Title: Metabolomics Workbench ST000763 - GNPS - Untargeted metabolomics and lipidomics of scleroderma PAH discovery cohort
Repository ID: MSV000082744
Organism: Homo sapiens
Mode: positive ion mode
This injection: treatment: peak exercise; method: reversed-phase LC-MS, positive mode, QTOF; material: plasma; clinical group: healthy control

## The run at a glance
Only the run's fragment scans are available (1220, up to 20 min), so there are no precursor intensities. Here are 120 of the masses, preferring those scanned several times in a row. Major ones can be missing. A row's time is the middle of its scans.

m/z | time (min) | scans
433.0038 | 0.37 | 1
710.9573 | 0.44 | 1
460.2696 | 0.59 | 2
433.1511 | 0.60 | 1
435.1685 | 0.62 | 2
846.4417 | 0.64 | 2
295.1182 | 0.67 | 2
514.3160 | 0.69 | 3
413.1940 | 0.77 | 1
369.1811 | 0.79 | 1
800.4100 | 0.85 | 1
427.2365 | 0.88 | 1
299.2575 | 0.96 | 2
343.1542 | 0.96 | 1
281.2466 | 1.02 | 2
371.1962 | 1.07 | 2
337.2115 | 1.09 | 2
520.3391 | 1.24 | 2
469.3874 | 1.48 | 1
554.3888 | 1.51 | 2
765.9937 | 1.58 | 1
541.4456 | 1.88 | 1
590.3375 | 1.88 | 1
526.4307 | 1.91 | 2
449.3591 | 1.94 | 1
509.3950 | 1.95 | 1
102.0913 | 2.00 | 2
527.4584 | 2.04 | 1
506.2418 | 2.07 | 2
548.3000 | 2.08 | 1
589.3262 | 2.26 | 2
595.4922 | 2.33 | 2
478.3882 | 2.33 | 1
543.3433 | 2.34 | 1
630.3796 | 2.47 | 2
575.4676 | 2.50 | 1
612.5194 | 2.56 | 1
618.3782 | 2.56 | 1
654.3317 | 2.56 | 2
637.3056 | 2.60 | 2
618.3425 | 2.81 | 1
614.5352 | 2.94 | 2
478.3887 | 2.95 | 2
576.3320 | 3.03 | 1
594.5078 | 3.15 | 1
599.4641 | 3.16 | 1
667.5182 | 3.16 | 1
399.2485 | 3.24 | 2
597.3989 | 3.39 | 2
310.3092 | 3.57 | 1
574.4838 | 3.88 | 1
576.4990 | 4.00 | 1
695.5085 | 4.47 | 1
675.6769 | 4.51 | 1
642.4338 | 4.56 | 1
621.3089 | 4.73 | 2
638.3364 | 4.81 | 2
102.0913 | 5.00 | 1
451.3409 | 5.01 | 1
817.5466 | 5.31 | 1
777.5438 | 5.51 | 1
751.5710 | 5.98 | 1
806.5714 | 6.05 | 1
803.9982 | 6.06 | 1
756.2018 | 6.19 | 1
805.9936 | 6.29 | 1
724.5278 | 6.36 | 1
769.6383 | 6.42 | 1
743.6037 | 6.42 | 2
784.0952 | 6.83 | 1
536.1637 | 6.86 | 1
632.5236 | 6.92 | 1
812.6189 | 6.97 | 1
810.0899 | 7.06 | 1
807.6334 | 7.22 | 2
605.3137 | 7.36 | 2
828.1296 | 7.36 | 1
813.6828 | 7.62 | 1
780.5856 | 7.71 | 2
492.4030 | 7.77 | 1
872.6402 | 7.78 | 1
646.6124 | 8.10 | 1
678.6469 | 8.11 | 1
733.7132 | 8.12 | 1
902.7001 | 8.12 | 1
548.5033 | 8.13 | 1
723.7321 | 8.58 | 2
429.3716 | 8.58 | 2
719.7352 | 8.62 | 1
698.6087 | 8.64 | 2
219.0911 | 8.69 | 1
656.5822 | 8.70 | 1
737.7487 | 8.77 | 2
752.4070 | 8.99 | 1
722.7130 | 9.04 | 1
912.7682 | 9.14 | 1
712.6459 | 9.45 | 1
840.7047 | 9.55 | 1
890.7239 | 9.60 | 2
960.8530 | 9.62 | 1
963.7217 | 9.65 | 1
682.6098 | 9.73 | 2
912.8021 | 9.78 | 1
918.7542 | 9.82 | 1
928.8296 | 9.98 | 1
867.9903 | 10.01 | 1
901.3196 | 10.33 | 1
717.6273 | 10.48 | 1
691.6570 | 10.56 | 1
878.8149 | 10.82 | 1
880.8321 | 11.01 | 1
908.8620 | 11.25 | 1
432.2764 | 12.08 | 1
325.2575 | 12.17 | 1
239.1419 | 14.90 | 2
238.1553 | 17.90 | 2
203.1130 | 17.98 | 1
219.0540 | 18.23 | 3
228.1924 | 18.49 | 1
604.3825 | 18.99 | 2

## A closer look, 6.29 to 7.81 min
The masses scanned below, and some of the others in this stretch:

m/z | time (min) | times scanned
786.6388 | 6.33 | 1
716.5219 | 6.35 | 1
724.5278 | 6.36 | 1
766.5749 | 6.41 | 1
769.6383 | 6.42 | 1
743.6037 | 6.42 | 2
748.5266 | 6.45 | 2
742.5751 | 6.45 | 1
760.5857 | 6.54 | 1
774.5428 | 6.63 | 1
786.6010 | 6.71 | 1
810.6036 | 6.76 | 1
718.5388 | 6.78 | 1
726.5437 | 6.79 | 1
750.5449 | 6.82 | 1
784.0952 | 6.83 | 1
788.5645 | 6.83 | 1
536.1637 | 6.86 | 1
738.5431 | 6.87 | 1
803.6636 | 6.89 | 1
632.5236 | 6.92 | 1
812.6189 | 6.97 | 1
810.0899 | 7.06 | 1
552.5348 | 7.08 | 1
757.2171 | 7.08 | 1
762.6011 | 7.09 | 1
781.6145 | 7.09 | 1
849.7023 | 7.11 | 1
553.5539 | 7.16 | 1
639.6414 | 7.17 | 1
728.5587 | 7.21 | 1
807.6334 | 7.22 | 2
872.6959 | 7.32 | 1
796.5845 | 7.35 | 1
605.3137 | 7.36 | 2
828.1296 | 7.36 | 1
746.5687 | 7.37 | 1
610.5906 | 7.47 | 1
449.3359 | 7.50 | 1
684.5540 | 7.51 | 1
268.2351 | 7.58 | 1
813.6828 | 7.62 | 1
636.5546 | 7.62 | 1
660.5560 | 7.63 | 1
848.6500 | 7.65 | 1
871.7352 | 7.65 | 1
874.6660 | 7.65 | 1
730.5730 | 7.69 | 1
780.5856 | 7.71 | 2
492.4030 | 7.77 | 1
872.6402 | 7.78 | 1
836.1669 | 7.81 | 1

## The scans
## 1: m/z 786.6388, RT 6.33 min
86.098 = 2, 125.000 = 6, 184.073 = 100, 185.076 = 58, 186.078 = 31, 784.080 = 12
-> Formula only (level 4): ion C45H89NO7P+; adduct uncertain.
Annotated peaks: 184.073 C5H15NO4P+; 125.000 C2H6O4P+

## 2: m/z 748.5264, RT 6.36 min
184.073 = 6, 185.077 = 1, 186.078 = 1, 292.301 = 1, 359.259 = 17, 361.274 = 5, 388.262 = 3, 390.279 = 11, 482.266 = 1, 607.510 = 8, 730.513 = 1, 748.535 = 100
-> Losses from the precursor: C2H8NO4P to 607.510. Formula candidates: C45H70N3O6+ 0.09. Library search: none.

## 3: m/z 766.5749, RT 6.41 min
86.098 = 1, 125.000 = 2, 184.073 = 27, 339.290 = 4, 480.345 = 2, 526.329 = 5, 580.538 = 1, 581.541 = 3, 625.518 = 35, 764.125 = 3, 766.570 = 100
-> Level 3: PC O-36:5 | C44H80NO7P | [M+H]+.
Annotated peaks: 766.570 C44H81NO7P+ precursor; 526.329 C28H49NO6P+; 480.345 C24H51NO6P+; 339.290 C21H39O3+; 184.073 C5H15NO4P+; 125.000 C2H6O4P+

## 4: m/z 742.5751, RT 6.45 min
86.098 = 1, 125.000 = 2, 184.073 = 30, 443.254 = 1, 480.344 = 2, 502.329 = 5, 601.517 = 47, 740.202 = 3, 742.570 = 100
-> Lipid: PC O-34:3 (C42H80NO7P, [M+H]+).
Annotated peaks: 742.570 C42H81NO7P+ precursor; 601.517 C39H69O4+; 502.329 C26H49NO6P+; 480.344 C24H51NO6P+; 184.073 C5H15NO4P+; 125.000 C2H6O4P+

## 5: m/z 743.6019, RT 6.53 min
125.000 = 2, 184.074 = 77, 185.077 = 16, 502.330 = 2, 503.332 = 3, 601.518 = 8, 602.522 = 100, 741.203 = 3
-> Fragments are those of a sphingomyelin. Mass fits SM 37:2;O2, C42H83N2O6P, as [M+H]+.
Annotated peaks: 184.074 C5H15NO4P+

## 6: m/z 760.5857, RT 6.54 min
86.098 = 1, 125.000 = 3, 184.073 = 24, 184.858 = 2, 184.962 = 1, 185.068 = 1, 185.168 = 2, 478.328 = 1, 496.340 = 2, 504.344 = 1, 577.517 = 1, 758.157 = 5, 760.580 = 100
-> Lipid: PC 34:1 (C42H82NO8P, [M+H]+).
Annotated peaks: 760.580 C42H83NO8P+ precursor; 496.340 C24H51NO7P+; 184.073 C5H15NO4P+; 125.000 C2H6O4P+

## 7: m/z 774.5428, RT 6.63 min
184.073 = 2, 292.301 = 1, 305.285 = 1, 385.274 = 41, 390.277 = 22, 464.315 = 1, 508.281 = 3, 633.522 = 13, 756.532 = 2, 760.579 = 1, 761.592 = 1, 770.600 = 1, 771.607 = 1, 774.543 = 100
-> Composition C45H77NO7P+; not identified further. Likely class: Glycerophospholipids.
Annotated peaks: 774.543 C45H77NO7P+ precursor; 756.532 C45H75NO6P+; 508.281 C27H43NO6P+; 390.277 C20H41NO4P+; 184.073 C5H15NO4P+

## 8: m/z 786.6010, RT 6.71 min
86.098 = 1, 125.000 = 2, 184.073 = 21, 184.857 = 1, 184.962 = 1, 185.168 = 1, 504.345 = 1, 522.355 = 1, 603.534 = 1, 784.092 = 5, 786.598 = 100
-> [M+H]+ of PC 36:2, C44H84NO8P (rule-based lipid annotation).
Annotated peaks: 786.598 C44H85NO8P+ precursor; 522.355 C26H53NO7P+; 504.345 C26H51NO6P+; 184.073 C5H15NO4P+; 125.000 C2H6O4P+

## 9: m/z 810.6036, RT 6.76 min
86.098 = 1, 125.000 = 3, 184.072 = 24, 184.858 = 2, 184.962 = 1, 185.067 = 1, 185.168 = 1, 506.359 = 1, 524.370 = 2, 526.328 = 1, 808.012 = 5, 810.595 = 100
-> PC 38:4, C46H84NO8P, [M+H]+; phosphatidylcholine by its class-specific fragments.
Annotated peaks: 810.595 C46H85NO8P+ precursor; 524.370 C26H55NO7P+; 125.000 C2H6O4P+

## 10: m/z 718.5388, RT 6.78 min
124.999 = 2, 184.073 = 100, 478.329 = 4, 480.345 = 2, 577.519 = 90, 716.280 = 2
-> Composition C39H77NO8P+; not identified further.
Annotated peaks: 577.519 C37H69O4+; 184.073 C5H15NO4P+

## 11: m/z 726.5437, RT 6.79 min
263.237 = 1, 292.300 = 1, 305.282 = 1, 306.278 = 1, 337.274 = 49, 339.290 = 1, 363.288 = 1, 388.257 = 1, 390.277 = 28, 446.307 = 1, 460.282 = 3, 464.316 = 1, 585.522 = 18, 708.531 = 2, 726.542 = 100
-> Lipid PE O-36:4 (C41H76NO7P, [M+H]+); chains and positions are not fixed.
Annotated peaks: 726.542 C41H77NO7P+ precursor; 585.522 C39H69O3+; 460.282 C23H43NO6P+; 390.277 C20H41NO4P+; 337.274 C21H37O3+

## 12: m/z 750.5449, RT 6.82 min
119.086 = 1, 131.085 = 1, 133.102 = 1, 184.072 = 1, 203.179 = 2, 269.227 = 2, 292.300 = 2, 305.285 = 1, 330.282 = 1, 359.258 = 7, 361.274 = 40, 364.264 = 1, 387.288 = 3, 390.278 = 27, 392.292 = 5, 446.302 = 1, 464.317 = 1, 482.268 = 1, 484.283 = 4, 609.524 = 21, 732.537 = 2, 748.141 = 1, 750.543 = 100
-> Ion C43H77NO7P+, likely [M+H]+ of C43H76NO7P; structure open.
Annotated peaks: 750.543 C43H77NO7P+ precursor; 732.537 C43H75NO6P+; 609.524 C41H69O3+; 484.283 C25H43NO6P+; 392.292 C20H43NO4P+; 387.288 C25H39O3+; 361.274 C23H37O3+; 359.258 C23H35O3+; 292.300 C20H38N+; 269.227 C20H29+; 203.179 C15H23+

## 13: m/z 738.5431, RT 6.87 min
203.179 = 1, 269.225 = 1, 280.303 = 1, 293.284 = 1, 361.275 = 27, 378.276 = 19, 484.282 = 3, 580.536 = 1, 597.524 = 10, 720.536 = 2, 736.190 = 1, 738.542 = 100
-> Ion C42H77NO7P+, likely [M+H]+ of C42H76NO7P; structure open.
Annotated peaks: 738.542 C42H77NO7P+ precursor; 720.536 C42H75NO6P+; 597.524 C40H69O3+; 484.282 C25H43NO6P+; 378.276 C19H41NO4P+; 361.275 C23H37O3+; 293.284 C20H37O+; 203.179 C15H23+

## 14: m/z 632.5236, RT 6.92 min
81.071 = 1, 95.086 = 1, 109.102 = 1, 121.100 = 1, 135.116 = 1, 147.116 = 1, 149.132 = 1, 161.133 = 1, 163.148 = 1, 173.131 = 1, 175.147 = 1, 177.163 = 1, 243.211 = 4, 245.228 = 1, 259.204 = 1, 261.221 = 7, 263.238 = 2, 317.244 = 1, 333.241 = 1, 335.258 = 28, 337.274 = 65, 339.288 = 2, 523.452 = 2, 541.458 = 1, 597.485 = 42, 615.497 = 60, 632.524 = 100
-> [M+NH4]+ of DG 18:2_18:3, C39H66O5 (rule-based lipid annotation).
Annotated peaks: 632.524 C39H70NO5+ precursor; 615.497 C39H67O5+; 597.485 C39H65O4+; 337.274 C21H37O3+; 335.258 C21H35O3+; 261.221 C18H29O+; 243.211 C18H27+

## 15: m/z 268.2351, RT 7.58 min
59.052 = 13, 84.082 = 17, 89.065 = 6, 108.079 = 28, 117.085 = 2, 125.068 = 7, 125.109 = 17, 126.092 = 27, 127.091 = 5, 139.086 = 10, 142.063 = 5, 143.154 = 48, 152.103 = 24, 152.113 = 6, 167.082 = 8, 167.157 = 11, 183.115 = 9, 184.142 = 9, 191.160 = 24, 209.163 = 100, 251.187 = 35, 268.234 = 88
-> Losses from the precursor: C3H9N to 209.163. Low-mass fragments fit 143.154 C8H19N2+. Formula: undetermined. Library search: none.

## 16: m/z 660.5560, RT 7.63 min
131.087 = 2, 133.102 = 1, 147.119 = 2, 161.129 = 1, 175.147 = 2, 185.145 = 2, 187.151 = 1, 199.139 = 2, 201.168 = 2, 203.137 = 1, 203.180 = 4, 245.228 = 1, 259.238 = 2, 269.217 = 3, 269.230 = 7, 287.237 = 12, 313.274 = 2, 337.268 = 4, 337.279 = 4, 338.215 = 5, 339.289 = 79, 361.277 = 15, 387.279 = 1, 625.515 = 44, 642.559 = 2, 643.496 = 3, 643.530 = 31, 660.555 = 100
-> Ion formula probably C39H75NNaO5+. Another ion of the same compound would help confirm this.
Annotated peaks: 660.555 C39H75NNaO5+ precursor; 643.530 C39H72NaO5+; 339.289 C21H39O3+; 287.237 C20H31O+; 203.180 C15H23+

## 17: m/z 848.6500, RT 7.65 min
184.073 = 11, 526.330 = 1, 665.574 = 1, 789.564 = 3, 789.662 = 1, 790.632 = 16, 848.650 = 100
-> Level 3: PC O-42:6 | C50H90NO7P | [M+H]+.
Annotated peaks: 848.650 C50H91NO7P+ precursor; 526.330 C28H49NO6P+; 184.073 C5H15NO4P+

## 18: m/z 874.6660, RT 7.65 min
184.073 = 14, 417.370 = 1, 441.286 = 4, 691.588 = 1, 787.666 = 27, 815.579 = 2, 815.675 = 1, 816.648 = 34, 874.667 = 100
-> Ion formula probably C52H93NO7P+.

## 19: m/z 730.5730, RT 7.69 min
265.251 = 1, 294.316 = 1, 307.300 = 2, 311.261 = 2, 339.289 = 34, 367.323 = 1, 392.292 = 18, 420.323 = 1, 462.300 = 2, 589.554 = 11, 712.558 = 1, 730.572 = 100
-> Tentatively the lipid PE O-36:2 (C41H80NO7P, [M+H]+).
Annotated peaks: 730.572 C41H81NO7P+ precursor; 589.554 C39H73O3+; 462.300 C23H45NO6P+; 392.292 C20H43NO4P+; 339.289 C21H39O3+; 307.300 C21H39O+

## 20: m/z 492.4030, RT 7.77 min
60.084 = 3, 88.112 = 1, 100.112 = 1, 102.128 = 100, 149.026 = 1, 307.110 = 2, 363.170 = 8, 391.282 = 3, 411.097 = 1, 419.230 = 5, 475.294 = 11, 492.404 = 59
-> Low-mass fragments fit 102.128 C6H16N+. Formula candidates: C30H54NO4+ 0.44. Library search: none.

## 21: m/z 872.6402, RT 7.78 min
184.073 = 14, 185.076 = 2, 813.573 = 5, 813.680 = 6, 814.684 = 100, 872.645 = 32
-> Ion formula probably C50H90NNaO7P+. What was isolated is the M+2 isotope of that ion.

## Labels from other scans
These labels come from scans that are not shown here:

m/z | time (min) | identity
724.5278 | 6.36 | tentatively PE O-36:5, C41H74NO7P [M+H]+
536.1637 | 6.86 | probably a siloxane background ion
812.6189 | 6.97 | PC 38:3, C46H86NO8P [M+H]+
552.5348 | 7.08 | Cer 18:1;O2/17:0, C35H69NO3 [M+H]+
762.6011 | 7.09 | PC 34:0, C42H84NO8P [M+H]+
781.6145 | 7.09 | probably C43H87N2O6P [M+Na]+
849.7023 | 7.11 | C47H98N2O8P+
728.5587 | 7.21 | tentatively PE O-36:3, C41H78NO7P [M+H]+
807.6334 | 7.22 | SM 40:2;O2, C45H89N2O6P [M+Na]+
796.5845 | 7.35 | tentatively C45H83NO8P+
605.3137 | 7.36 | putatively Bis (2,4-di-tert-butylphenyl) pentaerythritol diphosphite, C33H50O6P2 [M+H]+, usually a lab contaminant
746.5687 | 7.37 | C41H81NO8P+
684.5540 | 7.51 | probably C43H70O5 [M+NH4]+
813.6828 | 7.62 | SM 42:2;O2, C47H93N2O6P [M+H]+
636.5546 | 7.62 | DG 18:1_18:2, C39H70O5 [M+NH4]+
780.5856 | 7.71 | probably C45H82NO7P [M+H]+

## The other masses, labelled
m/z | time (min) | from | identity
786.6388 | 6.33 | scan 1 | C45H89NO7P+
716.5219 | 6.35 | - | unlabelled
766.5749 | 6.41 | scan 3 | PC O-36:5, C44H80NO7P [M+H]+
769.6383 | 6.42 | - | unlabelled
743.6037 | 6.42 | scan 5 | SM 37:2;O2, C42H83N2O6P [M+H]+
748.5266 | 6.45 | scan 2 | unlabelled
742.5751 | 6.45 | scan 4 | PC O-34:3, C42H80NO7P [M+H]+
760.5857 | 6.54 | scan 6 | PC 34:1, C42H82NO8P [M+H]+
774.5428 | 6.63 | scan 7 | C45H77NO7P+
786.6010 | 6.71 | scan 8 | PC 36:2, C44H84NO8P [M+H]+
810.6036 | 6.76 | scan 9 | PC 38:4, C46H84NO8P [M+H]+
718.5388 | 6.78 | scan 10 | C39H77NO8P+
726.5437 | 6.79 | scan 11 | PE O-36:4, C41H76NO7P [M+H]+
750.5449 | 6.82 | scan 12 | probably C43H76NO7P [M+H]+
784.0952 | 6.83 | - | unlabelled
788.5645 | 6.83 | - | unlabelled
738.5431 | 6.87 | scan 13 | probably C42H76NO7P [M+H]+
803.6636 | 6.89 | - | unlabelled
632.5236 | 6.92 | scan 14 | DG 18:2_18:3, C39H66O5 [M+NH4]+
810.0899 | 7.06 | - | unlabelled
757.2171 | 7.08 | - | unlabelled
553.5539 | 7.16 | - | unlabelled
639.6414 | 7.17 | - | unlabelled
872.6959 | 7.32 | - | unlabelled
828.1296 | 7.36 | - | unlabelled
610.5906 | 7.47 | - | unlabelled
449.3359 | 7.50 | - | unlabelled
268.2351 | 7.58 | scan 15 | unlabelled
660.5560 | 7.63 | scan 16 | tentatively C39H75NNaO5+
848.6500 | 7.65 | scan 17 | PC O-42:6, C50H90NO7P [M+H]+
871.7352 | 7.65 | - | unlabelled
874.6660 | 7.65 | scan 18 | tentatively C52H93NO7P+
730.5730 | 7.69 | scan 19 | tentatively PE O-36:2, C41H80NO7P [M+H]+
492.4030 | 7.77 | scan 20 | unlabelled
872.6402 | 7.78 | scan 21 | perhaps an isotope peak of C50H90NNaO7P+
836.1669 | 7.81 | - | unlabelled